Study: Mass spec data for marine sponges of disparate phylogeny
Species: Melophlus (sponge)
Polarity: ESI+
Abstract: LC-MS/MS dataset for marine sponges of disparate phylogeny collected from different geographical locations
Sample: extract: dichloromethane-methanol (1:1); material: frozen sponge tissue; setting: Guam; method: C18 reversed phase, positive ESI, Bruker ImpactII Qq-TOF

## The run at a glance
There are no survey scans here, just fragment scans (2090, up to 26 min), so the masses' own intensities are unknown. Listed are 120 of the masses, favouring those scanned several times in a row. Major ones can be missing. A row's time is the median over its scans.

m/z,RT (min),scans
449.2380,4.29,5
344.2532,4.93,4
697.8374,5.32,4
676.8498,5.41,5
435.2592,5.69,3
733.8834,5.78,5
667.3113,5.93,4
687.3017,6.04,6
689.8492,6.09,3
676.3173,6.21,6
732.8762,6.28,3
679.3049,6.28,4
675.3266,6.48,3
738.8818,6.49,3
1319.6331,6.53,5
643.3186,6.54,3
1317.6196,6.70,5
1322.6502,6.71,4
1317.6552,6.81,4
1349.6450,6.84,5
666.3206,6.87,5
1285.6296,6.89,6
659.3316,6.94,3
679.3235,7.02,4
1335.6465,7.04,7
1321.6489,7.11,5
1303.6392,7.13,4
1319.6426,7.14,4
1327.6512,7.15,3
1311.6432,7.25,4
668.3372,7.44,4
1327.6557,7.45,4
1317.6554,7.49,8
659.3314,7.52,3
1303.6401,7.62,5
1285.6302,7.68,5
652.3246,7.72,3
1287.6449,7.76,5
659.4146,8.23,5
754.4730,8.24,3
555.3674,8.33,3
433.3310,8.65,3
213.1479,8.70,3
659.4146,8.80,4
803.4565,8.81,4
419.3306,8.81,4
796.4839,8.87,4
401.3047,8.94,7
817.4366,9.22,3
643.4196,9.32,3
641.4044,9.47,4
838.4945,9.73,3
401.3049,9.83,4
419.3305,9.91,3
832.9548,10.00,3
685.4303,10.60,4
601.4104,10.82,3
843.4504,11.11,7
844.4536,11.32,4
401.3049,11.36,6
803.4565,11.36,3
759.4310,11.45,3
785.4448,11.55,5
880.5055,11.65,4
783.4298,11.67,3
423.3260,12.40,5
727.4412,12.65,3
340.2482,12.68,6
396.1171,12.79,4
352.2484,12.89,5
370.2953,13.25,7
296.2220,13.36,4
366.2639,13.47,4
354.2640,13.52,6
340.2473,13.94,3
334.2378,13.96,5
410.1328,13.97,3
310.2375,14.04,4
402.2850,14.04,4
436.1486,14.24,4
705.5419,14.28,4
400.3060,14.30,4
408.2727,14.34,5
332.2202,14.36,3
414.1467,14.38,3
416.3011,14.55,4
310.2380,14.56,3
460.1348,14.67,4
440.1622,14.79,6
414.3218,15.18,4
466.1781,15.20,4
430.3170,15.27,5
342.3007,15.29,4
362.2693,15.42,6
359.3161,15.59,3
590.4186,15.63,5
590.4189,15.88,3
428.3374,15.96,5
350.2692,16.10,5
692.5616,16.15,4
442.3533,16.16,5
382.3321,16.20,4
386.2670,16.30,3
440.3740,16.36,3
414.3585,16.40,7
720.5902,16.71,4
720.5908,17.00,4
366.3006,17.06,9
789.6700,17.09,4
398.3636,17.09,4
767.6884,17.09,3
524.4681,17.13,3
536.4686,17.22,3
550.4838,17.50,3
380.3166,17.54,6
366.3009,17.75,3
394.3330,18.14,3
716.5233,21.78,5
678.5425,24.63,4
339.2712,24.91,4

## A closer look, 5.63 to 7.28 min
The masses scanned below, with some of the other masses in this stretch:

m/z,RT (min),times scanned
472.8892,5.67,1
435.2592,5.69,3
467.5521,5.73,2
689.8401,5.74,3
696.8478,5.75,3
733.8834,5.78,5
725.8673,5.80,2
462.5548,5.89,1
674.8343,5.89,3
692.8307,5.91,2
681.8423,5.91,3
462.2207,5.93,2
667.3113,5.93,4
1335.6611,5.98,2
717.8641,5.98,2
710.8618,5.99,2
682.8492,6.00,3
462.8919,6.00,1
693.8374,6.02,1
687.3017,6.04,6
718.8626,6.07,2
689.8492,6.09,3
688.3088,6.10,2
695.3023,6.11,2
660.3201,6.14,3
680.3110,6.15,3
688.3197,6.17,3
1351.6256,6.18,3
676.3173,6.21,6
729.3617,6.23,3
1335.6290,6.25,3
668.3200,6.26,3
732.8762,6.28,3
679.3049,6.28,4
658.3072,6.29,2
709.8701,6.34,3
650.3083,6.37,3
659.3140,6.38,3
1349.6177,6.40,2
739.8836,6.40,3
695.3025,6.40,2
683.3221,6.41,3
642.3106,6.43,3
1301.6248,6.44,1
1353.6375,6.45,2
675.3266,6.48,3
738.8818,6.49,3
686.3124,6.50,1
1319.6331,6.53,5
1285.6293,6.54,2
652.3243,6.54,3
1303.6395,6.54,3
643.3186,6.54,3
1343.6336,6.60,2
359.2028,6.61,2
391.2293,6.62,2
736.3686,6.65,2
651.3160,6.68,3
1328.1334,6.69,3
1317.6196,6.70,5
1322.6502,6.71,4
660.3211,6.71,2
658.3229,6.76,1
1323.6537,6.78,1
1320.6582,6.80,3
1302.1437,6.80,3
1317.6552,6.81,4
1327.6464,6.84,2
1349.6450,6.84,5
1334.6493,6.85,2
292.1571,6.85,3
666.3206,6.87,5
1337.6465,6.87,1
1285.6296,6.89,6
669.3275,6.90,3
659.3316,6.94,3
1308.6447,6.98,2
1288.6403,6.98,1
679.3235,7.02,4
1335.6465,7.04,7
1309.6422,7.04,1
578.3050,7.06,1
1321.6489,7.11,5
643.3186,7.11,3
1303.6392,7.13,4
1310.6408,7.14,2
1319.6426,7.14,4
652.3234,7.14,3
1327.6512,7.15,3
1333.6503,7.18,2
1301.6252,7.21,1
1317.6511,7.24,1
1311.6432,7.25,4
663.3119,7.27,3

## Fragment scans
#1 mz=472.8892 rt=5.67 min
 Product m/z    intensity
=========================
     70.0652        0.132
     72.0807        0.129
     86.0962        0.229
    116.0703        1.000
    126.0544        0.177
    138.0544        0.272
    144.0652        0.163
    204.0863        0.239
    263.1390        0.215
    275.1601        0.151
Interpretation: Low-mass fragments fit 116.0703 C5H10NO2+, 86.0962 C5H12N+, 72.0807 C4H10N+, 70.0652 C4H8N+. Possible markers: 86.0962 (leucine or isoleucine immonium).

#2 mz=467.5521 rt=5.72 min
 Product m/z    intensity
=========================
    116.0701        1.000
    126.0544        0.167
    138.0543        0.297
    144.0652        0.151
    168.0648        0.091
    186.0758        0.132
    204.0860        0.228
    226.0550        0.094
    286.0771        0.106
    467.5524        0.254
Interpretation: Low-mass fragments fit 116.0701 C5H10NO2+.

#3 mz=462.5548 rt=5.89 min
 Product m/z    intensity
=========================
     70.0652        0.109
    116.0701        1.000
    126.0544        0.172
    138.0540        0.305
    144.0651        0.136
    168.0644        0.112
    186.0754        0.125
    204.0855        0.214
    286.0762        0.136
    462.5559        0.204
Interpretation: Low-mass fragments fit 116.0701 C5H10NO2+, 70.0652 C4H8N+.

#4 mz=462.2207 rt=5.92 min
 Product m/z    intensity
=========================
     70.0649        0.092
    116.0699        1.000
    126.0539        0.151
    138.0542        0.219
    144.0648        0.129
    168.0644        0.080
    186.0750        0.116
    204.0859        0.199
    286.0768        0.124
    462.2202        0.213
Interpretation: Low-mass fragments fit 116.0699 C5H10NO2+, 70.0649 C4H8N+.

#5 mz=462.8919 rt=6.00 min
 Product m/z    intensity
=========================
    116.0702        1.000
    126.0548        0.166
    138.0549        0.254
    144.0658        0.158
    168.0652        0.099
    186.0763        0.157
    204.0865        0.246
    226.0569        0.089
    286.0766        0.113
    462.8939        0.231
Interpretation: Low-mass fragments fit 116.0702 C5H10NO2+.

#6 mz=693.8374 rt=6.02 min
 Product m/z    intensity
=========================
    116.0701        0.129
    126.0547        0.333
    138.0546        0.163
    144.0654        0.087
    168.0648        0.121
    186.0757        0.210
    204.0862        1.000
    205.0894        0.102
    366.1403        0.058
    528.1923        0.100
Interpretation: Low-mass fragments fit 144.0654 C6H10NO3+, 116.0701 C5H10NO2+.

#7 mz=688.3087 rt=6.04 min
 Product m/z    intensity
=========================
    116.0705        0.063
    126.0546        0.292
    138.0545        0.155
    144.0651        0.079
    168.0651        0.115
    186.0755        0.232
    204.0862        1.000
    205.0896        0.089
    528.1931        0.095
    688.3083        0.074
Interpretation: Low-mass fragments fit 116.0705 C5H10NO2+. Ranked ion formulas (unconfirmed): C32H51NO13P+ 0.37.

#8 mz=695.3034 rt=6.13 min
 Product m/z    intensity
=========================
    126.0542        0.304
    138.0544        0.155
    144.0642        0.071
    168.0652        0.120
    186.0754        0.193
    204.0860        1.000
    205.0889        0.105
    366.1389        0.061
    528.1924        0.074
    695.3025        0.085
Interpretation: Ion formula probably C33H47N2O14+.
Peak assignments:
695.3025: C33H47N2O14+ precursor
366.1389: C14H24NO10+
204.0860: C8H14NO5+
186.0754: C8H12NO4+
168.0652: C8H10NO3+
144.0642: C6H10NO3+
138.0544: C7H8NO2+

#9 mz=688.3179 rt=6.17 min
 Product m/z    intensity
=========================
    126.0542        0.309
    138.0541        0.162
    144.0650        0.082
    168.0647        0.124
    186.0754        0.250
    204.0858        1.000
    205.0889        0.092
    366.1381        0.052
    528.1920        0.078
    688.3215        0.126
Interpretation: Ranked ion formulas (unconfirmed): C32H50NO15+ 0.28.

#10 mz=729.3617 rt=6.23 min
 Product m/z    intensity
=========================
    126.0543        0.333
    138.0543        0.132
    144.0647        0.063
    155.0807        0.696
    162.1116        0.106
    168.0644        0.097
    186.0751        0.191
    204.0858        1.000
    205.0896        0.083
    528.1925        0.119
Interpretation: Ion formula probably C31H57N2O17+.
Peak assignments:
528.1925: C20H34NO15+
204.0858: C8H14NO5+
186.0751: C8H12NO4+
168.0644: C8H10NO3+
162.1116: C7H16NO3+
155.0807: C7H11N2O2+
144.0647: C6H10NO3+
138.0543: C7H8NO2+

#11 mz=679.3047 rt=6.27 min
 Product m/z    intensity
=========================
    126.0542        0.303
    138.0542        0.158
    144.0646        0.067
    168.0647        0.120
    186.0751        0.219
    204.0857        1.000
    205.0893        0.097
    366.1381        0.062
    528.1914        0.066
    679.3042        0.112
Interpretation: Ion formula probably C33H47N2O13+.
Peak assignments:
679.3042: C33H47N2O13+ precursor
366.1381: C14H24NO10+
204.0857: C8H14NO5+
186.0751: C8H12NO4+
168.0647: C8H10NO3+
144.0646: C6H10NO3+
138.0542: C7H8NO2+

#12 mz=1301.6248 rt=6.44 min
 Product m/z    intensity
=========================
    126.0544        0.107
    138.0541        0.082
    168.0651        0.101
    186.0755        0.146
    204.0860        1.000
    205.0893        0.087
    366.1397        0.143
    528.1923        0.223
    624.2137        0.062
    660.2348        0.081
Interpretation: Tentatively Sarasinoside L, CC(=O)NC1C(OC2COC(OC3CCC4(C)C(CCC5=C6C(=O)CC(C(C)CC(=O)C=C(C)C)C6(C)CCC54O)C3(C)C)C(OC3OC(COC4OC(CO)C(O)C(O)C4OC4OC(CO)C(O)C(O)C4O)C(O)C(O)C3NC(C)=O)C2O)OC(CO)C(O)C1O or a related isomer (C62H98N2O28, [M+H-H2O]+). Class: Steroids and steroid derivatives.
Peak assignments:
366.1397: C14H24NO10+
204.0860: C8H14NO5+
186.0755: C8H12NO4+
168.0651: C8H10NO3+
138.0541: C7H8NO2+

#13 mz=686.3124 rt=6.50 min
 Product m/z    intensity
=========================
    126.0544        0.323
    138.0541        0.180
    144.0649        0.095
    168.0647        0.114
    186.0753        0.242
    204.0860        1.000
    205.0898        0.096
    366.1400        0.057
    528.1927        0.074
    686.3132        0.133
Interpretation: Ranked ion formulas (unconfirmed): C43H44NO7+ 0.12.

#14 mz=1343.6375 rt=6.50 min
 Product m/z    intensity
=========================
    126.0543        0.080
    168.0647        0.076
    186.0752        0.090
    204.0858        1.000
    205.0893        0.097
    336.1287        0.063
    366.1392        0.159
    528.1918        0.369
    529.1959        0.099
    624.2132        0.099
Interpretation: Tentatively Sarasinoside H1/I1/O/P/Q/R, CC(=O)NC1C(OC2COC(OC3CCC4(C)C(CCC5=C6C(O)CC(C(C)CC(=O)C=C(C)C)C6(C)CCC54O)C3(C)C)C(OC3OC(COC4OC(CO)C(O)C(O)C4OC4OC(CO)C(O)C(O)C4O)C(O)C(O)C3NC(C)=O)C2O)OC(CO)C(O)C1O or a related isomer (C62H100N2O28, [M+Na]+).
Peak assignments:
186.0752: C8H12NO4+
168.0647: C8H10NO3+

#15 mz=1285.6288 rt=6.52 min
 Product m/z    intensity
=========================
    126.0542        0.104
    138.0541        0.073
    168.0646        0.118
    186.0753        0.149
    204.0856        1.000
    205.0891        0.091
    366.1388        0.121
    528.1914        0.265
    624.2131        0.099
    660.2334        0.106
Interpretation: Tentatively Sarasinoside M, CC(=O)NC1C(OC2COC(OC3CCC4(C)C5=CCC6(C)C(=C(CCC4C3(C)C)O5)CCC6C(C)CC(=O)C=C(C)C)C(OC3OC(COC4OC(CO)C(O)C(O)C4OC4OC(CO)C(O)C(O)C4O)C(O)C(O)C3NC(C)=O)C2O)OC(CO)C(O)C1O or a related isomer (C62H98N2O27, [M+H-H2O]+).
Peak assignments:
366.1388: C14H24NO10+
204.0856: C8H14NO5+
186.0753: C8H12NO4+
168.0646: C8H10NO3+
138.0541: C7H8NO2+

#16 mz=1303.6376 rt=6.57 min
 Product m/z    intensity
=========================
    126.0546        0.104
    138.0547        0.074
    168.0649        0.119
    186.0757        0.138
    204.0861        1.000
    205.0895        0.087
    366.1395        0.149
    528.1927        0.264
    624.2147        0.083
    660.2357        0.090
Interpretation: Tentatively Sarasinoside M, CC(=O)NC1C(OC2COC(OC3CCC4(C)C5=CCC6(C)C(=C(CCC4C3(C)C)O5)CCC6C(C)CC(=O)C=C(C)C)C(OC3OC(COC4OC(CO)C(O)C(O)C4OC4OC(CO)C(O)C(O)C4O)C(O)C(O)C3NC(C)=O)C2O)OC(CO)C(O)C1O or a related isomer (C62H98N2O27, [M+H]+).
Peak assignments:
366.1395: C14H24NO10+
204.0861: C8H14NO5+
186.0757: C8H12NO4+
168.0649: C8H10NO3+
138.0547: C7H8NO2+
Chance of each structure:
Sarasinoside M, CC(=O)NC1C(OC2COC(OC3CCC4(C)C5=CCC6(C)C(=C(CCC4C3(C)C)O5)CCC6C(C)CC(=O)C=C(C)C)C(OC3OC(COC4OC(CO)C(O)C(O)C4OC4OC(CO)C(O)C(O)C4O)C(O)C(O)C3NC(C)=O)C2O)OC(CO)C(O)C1O as [M+H]+ 7%
Sarasinoside H1/I1/O/P/Q/R, CC(=O)NC1C(OC2COC(OC3CCC4(C)C(CCC5=C6C(O)CC(C(C)CC(=O)C=C(C)C)C6(C)CCC54O)C3(C)C)C(OC3OC(COC4OC(CO)C(O)C(O)C4OC4OC(CO)C(O)C(O)C4O)C(O)C(O)C3NC(C)=O)C2O)OC(CO)C(O)C1O as [M+H-H2O]+ 5%
none of these 88%

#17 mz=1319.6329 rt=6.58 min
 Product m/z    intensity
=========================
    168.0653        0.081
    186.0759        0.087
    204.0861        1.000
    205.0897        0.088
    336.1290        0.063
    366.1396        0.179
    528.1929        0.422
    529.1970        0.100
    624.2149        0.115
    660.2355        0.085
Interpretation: The ion is C62H97N2O28+. Class: Steroids and steroid derivatives. The selected precursor is its M+2 isotope peak.

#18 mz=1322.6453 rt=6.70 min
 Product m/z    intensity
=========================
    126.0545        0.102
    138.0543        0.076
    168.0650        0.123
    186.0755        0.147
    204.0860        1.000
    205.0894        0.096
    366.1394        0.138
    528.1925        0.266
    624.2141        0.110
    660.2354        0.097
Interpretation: Ion formula probably C61H100N3O28+.
Peak assignments:
366.1394: C14H24NO10+
204.0860: C8H14NO5+
186.0755: C8H12NO4+
168.0650: C8H10NO3+
138.0543: C7H8NO2+

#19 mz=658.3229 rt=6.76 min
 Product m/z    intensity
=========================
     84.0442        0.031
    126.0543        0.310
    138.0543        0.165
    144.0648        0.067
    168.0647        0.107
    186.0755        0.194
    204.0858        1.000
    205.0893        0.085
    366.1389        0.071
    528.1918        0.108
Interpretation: Ion formula probably C28H52NO16+.
Peak assignments:
528.1918: C20H34NO15+
366.1389: C14H24NO10+
204.0858: C8H14NO5+
186.0755: C8H12NO4+
168.0647: C8H10NO3+
144.0648: C6H10NO3+
138.0543: C7H8NO2+
Chance of each structure for C28H51NO16 [M+H]+:
CCCCCCCCOC1OC(CO)C(O)C(O)C1OC1OC(CO)C(O)C(O)C1OC1OC(CO)C(O)C(O)C1NC(C)=O 9%
CCCCCCCCOC1OC(COC2OC(CO)C(O)C(O)C2OC2OC(CO)C(O)C(O)C2NC(C)=O)C(O)C(O)C1O 5%
none of these 86%

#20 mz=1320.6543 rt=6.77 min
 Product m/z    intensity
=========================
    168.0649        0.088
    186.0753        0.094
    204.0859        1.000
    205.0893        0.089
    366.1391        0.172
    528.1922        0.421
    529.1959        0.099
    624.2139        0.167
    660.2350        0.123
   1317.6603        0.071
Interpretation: Ion formula probably C63H102NO28+.
Peak assignments:
366.1391: C14H24NO10+
204.0859: C8H14NO5+
186.0753: C8H12NO4+
168.0649: C8H10NO3+

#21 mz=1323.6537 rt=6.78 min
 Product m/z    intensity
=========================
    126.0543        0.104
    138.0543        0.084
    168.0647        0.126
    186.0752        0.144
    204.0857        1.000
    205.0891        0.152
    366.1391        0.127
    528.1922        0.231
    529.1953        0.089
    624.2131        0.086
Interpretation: Ion formula probably C62H101N2O28+. The selected precursor is its M+2 isotope peak.

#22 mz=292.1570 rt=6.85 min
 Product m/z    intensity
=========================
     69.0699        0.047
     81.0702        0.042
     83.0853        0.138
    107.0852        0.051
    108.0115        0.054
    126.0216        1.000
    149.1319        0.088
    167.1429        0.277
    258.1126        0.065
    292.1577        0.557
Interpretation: Tentatively the lipid FA 11:1 amide of taurine (C13H25NO4S, [M+H]+).
Peak assignments:
292.1577: C13H26NO4S+ precursor
167.1429: C11H19O+
149.1319: C11H17+
126.0216: C2H8NO3S+
108.0115: C2H6NO2S+
107.0852: C8H11+
83.0853: C6H11+
81.0702: C6H9+
69.0699: C5H9+

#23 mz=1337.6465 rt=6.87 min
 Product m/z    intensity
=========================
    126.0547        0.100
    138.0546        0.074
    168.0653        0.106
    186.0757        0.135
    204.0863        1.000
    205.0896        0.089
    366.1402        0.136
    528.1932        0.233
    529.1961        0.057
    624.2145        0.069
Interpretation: The ion is C62H99N2O29+. Class: Steroids and steroid derivatives. The selected precursor is its M+2 isotope peak.

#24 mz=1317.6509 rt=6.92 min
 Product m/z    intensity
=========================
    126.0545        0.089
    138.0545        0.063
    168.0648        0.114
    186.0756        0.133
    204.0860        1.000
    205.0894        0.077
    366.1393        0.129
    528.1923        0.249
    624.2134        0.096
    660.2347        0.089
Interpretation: Likely Sarasinoside H2/I2, COC1CC(C(C)CC(=O)C=C(C)C)C2(C)CCC3(O)C(=C12)CCC1C(C)(C)C(OC2OCC(OC4OC(CO)C(O)C(O)C4NC(C)=O)C(O)C2OC2OC(COC4OC(CO)C(O)C(O)C4OC4OC(CO)C(O)C(O)C4O)C(O)C(O)C2NC(C)=O)CCC13C or a close isomer (C63H102N2O28, [M+H-H2O]+). Class: Steroids and steroid derivatives.
Peak assignments:
366.1393: C14H24NO10+
204.0860: C8H14NO5+
186.0756: C8H12NO4+
168.0648: C8H10NO3+
138.0545: C7H8NO2+
Chance of each structure for C63H102N2O28 [M+H-H2O]+:
Sarasinoside H2/I2, COC1CC(C(C)CC(=O)C=C(C)C)C2(C)CCC3(O)C(=C12)CCC1C(C)(C)C(OC2OCC(OC4OC(CO)C(O)C(O)C4NC(C)=O)C(O)C2OC2OC(COC4OC(CO)C(O)C(O)C4OC4OC(CO)C(O)C(O)C4O)C(O)C(O)C2NC(C)=O)CCC13C 11%
none of these 89%

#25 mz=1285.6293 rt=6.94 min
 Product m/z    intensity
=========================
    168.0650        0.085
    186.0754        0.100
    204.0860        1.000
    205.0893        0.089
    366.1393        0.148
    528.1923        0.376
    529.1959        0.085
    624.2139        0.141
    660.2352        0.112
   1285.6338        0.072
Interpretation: Tentatively Sarasinoside M, CC(=O)NC1C(OC2COC(OC3CCC4(C)C5=CCC6(C)C(=C(CCC4C3(C)C)O5)CCC6C(C)CC(=O)C=C(C)C)C(OC3OC(COC4OC(CO)C(O)C(O)C4OC4OC(CO)C(O)C(O)C4O)C(O)C(O)C3NC(C)=O)C2O)OC(CO)C(O)C1O or a related isomer (C62H98N2O27, [M+H-H2O]+).
Peak assignments:
1285.6338: C62H97N2O26+ precursor
366.1393: C14H24NO10+
204.0860: C8H14NO5+
186.0754: C8H12NO4+
168.0650: C8H10NO3+

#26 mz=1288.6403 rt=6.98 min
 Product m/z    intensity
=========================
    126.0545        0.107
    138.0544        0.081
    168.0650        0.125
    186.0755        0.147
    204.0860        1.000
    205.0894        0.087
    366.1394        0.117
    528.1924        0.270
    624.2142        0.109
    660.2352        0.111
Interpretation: The ion is C62H99N2O26+. The selected precursor is its M+1 isotope peak.

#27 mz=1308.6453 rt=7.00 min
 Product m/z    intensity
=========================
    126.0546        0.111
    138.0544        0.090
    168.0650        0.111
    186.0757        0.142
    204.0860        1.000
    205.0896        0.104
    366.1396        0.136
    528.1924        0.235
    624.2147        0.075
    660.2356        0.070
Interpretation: Ion formula probably C61H99N2O28+. The selected precursor is its M+1 isotope peak.

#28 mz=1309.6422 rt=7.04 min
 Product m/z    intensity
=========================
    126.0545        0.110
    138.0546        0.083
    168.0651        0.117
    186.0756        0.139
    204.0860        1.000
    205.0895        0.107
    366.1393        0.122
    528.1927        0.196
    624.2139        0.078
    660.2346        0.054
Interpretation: Ion formula probably C61H101N2O28+. This ion alone may not settle the call.
Peak assignments:
366.1393: C14H24NO10+
204.0860: C8H14NO5+
186.0756: C8H12NO4+
168.0651: C8H10NO3+
138.0546: C7H8NO2+

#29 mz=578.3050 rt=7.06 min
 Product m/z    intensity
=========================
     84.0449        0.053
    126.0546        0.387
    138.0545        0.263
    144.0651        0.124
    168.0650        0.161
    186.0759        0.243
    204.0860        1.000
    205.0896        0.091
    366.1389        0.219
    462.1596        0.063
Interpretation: Low-mass fragments fit 84.0449 C4H6NO+. Ranked ion formulas (unconfirmed): C27H49NO10P+ 0.10.

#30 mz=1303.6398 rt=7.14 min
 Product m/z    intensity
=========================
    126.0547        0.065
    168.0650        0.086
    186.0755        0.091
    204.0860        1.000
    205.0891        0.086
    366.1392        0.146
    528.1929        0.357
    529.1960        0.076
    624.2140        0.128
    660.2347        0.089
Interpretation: Tentatively Sarasinoside M, CC(=O)NC1C(OC2COC(OC3CCC4(C)C5=CCC6(C)C(=C(CCC4C3(C)C)O5)CCC6C(C)CC(=O)C=C(C)C)C(OC3OC(COC4OC(CO)C(O)C(O)C4OC4OC(CO)C(O)C(O)C4O)C(O)C(O)C3NC(C)=O)C2O)OC(CO)C(O)C1O or a related isomer (C62H98N2O27, [M+H]+).
Peak assignments:
366.1392: C14H24NO10+
204.0860: C8H14NO5+
186.0755: C8H12NO4+
168.0650: C8H10NO3+
Chance of each structure:
Sarasinoside M, CC(=O)NC1C(OC2COC(OC3CCC4(C)C5=CCC6(C)C(=C(CCC4C3(C)C)O5)CCC6C(C)CC(=O)C=C(C)C)C(OC3OC(COC4OC(CO)C(O)C(O)C4OC4OC(CO)C(O)C(O)C4O)C(O)C(O)C3NC(C)=O)C2O)OC(CO)C(O)C1O as [M+H]+ 7%
Sarasinoside H1/I1/O/P/Q/R, CC(=O)NC1C(OC2COC(OC3CCC4(C)C(CCC5=C6C(O)CC(C(C)CC(=O)C=C(C)C)C6(C)CCC54O)C3(C)C)C(OC3OC(COC4OC(CO)C(O)C(O)C4OC4OC(CO)C(O)C(O)C4O)C(O)C(O)C3NC(C)=O)C2O)OC(CO)C(O)C1O as [M+H-H2O]+ 5%
none of these 88%

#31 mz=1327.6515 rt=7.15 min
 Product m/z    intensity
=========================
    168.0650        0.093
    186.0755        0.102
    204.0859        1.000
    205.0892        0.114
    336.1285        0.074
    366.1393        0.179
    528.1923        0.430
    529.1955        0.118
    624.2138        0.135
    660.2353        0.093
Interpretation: Ion formula probably C62H100N2NaO27+. This ion alone may not settle the call.
Peak assignments:
186.0755: C8H12NO4+
168.0650: C8H10NO3+

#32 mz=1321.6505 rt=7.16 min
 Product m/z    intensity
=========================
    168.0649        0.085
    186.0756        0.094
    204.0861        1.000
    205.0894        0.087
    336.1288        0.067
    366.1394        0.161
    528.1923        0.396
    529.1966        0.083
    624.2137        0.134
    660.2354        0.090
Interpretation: The ion is C62H99N2O28+. Class: Steroids and steroid derivatives. The selected precursor is its M+2 isotope peak.

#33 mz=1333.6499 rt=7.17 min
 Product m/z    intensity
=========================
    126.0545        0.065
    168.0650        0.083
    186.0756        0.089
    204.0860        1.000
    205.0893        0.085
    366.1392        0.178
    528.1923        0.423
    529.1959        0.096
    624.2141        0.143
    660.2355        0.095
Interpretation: Ion formula probably C63H101N2O28+.
Peak assignments:
366.1392: C14H24NO10+
204.0860: C8H14NO5+
186.0756: C8H12NO4+
168.0650: C8H10NO3+

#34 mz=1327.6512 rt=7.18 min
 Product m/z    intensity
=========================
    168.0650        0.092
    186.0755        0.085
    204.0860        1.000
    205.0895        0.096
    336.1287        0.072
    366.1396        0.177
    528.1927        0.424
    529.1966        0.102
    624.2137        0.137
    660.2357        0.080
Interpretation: C62H100N2NaO27+; most likely C62H100N2O27 as [M+Na]+. No structure assigned. This ion alone may not settle the call.
Peak assignments:
204.0860: C8H14NO5+
186.0755: C8H12NO4+
168.0650: C8H10NO3+

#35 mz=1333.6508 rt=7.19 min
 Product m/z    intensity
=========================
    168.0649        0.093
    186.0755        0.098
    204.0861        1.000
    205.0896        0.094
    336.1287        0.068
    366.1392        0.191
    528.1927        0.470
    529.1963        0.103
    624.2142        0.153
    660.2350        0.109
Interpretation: Ion formula probably C63H101N2O28+.
Peak assignments:
366.1392: C14H24NO10+
336.1287: C13H22NO9+
204.0861: C8H14NO5+
186.0755: C8H12NO4+
168.0649: C8H10NO3+

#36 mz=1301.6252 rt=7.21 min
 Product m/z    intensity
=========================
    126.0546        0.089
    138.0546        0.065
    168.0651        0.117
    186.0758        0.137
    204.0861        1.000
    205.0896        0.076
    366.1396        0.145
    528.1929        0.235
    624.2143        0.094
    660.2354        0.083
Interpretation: Tentatively Sarasinoside L, CC(=O)NC1C(OC2COC(OC3CCC4(C)C(CCC5=C6C(=O)CC(C(C)CC(=O)C=C(C)C)C6(C)CCC54O)C3(C)C)C(OC3OC(COC4OC(CO)C(O)C(O)C4OC4OC(CO)C(O)C(O)C4O)C(O)C(O)C3NC(C)=O)C2O)OC(CO)C(O)C1O or a related isomer (C62H98N2O28, [M+H-H2O]+). Class: Steroids and steroid derivatives.
Peak assignments:
366.1396: C14H24NO10+
204.0861: C8H14NO5+
186.0758: C8H12NO4+
168.0651: C8H10NO3+
138.0546: C7H8NO2+

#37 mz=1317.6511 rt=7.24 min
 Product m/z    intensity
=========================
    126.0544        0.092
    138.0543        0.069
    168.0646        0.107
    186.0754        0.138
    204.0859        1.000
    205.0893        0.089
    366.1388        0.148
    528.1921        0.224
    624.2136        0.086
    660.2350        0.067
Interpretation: Likely Sarasinoside H2/I2, COC1CC(C(C)CC(=O)C=C(C)C)C2(C)CCC3(O)C(=C12)CCC1C(C)(C)C(OC2OCC(OC4OC(CO)C(O)C(O)C4NC(C)=O)C(O)C2OC2OC(COC4OC(CO)C(O)C(O)C4OC4OC(CO)C(O)C(O)C4O)C(O)C(O)C2NC(C)=O)CCC13C or a close isomer (C63H102N2O28, [M+H-H2O]+). Class: Steroids and steroid derivatives.
Peak assignments:
366.1388: C14H24NO10+
204.0859: C8H14NO5+
186.0754: C8H12NO4+
168.0646: C8H10NO3+
138.0543: C7H8NO2+
Chance of each structure for C63H102N2O28 [M+H-H2O]+:
Sarasinoside H2/I2, COC1CC(C(C)CC(=O)C=C(C)C)C2(C)CCC3(O)C(=C12)CCC1C(C)(C)C(OC2OCC(OC4OC(CO)C(O)C(O)C4NC(C)=O)C(O)C2OC2OC(COC4OC(CO)C(O)C(O)C4OC4OC(CO)C(O)C(O)C4O)C(O)C(O)C2NC(C)=O)CCC13C 11%
none of these 89%

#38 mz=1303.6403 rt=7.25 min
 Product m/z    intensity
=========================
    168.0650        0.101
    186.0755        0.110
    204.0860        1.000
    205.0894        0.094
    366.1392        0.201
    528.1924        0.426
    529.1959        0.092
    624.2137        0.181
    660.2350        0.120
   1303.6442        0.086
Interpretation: Tentatively Sarasinoside M, CC(=O)NC1C(OC2COC(OC3CCC4(C)C5=CCC6(C)C(=C(CCC4C3(C)C)O5)CCC6C(C)CC(=O)C=C(C)C)C(OC3OC(COC4OC(CO)C(O)C(O)C4OC4OC(CO)C(O)C(O)C4O)C(O)C(O)C3NC(C)=O)C2O)OC(CO)C(O)C1O or a related isomer (C62H98N2O27, [M+H]+).
Peak assignments:
1303.6442: C62H99N2O27+ precursor
366.1392: C14H24NO10+
204.0860: C8H14NO5+
186.0755: C8H12NO4+
168.0650: C8H10NO3+
Chance of each structure:
Sarasinoside M, CC(=O)NC1C(OC2COC(OC3CCC4(C)C5=CCC6(C)C(=C(CCC4C3(C)C)O5)CCC6C(C)CC(=O)C=C(C)C)C(OC3OC(COC4OC(CO)C(O)C(O)C4OC4OC(CO)C(O)C(O)C4O)C(O)C(O)C3NC(C)=O)C2O)OC(CO)C(O)C1O as [M+H]+ 7%
Sarasinoside H1/I1/O/P/Q/R, CC(=O)NC1C(OC2COC(OC3CCC4(C)C(CCC5=C6C(O)CC(C(C)CC(=O)C=C(C)C)C6(C)CCC54O)C3(C)C)C(OC3OC(COC4OC(CO)C(O)C(O)C4OC4OC(CO)C(O)C(O)C4O)C(O)C(O)C3NC(C)=O)C2O)OC(CO)C(O)C1O as [M+H-H2O]+ 5%
none of these 88%

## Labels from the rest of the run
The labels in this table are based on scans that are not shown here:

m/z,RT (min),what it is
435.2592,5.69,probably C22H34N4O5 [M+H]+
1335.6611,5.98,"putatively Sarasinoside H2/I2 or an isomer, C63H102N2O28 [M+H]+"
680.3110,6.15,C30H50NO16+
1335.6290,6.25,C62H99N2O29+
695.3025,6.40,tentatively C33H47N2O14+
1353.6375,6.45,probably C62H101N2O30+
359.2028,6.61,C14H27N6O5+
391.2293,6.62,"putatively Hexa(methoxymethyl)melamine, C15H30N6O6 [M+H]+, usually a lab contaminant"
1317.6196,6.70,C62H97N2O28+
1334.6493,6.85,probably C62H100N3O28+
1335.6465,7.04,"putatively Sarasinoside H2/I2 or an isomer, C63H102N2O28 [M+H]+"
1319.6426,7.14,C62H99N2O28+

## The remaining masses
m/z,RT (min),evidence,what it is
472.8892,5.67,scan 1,no label
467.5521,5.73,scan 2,no label
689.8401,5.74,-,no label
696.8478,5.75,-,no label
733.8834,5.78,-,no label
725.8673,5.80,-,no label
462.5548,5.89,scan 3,no label
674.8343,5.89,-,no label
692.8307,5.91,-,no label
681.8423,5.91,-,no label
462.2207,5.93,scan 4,no label
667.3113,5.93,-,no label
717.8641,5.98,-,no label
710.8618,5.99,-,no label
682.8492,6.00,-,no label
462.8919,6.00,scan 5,no label
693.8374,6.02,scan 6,no label
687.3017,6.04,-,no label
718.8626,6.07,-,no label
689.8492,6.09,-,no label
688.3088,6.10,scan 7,no label
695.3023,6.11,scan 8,tentatively C33H47N2O14+
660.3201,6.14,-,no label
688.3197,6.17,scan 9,no label
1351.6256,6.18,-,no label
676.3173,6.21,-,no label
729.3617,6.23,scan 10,tentatively C31H57N2O17+
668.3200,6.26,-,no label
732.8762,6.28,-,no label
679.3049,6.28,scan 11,tentatively C33H47N2O13+
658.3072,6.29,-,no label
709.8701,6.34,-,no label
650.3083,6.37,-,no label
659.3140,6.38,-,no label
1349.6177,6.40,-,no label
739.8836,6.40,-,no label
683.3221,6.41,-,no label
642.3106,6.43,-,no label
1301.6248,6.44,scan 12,"tentatively Sarasinoside L or an isomer, C62H98N2O28 [M+H-H2O]+"
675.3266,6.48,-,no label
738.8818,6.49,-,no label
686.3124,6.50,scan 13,no label
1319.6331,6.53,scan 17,perhaps an isotope peak of C62H97N2O28+
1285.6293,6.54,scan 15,"tentatively Sarasinoside M or an isomer, C62H98N2O27 [M+H-H2O]+"
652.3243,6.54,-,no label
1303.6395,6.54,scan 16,"tentatively Sarasinoside M or an isomer, C62H98N2O27 [M+H]+"
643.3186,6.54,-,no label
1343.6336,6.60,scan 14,"tentatively Sarasinoside H1/I1/O/P/Q/R or an isomer, C62H100N2O28 [M+Na]+"
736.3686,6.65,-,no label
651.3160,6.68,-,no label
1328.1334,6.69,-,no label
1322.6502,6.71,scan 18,tentatively C61H100N3O28+
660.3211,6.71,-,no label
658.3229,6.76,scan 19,tentatively C28H52NO16+
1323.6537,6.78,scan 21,perhaps an isotope peak of C62H101N2O28+
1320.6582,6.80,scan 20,tentatively C63H102NO28+
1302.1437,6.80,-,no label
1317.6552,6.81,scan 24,"likely Sarasinoside H2/I2 or an isomer, C63H102N2O28 [M+H-H2O]+"
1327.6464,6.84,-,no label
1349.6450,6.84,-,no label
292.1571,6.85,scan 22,"tentatively FA 11:1 amide of taurine, C13H25NO4S [M+H]+"
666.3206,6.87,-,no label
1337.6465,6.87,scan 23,perhaps an isotope peak of C62H99N2O29+
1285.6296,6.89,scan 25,"tentatively Sarasinoside M or an isomer, C62H98N2O27 [M+H-H2O]+"
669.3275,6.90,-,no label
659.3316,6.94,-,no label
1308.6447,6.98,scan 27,perhaps an isotope peak of C61H99N2O28+
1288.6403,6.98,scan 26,perhaps an isotope peak of C62H99N2O26+
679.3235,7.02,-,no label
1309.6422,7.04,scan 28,tentatively C61H101N2O28+
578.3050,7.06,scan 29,no label
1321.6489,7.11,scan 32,perhaps an isotope peak of C62H99N2O28+
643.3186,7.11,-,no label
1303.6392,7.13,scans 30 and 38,"tentatively Sarasinoside M or an isomer, C62H98N2O27 [M+H]+"
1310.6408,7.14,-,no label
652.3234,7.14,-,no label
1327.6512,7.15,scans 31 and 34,probably C62H100N2O27 [M+Na]+
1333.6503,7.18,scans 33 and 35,tentatively C63H101N2O28+
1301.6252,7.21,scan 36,"tentatively Sarasinoside L or an isomer, C62H98N2O28 [M+H-H2O]+"
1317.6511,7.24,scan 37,"likely Sarasinoside H2/I2 or an isomer, C63H102N2O28 [M+H-H2O]+"
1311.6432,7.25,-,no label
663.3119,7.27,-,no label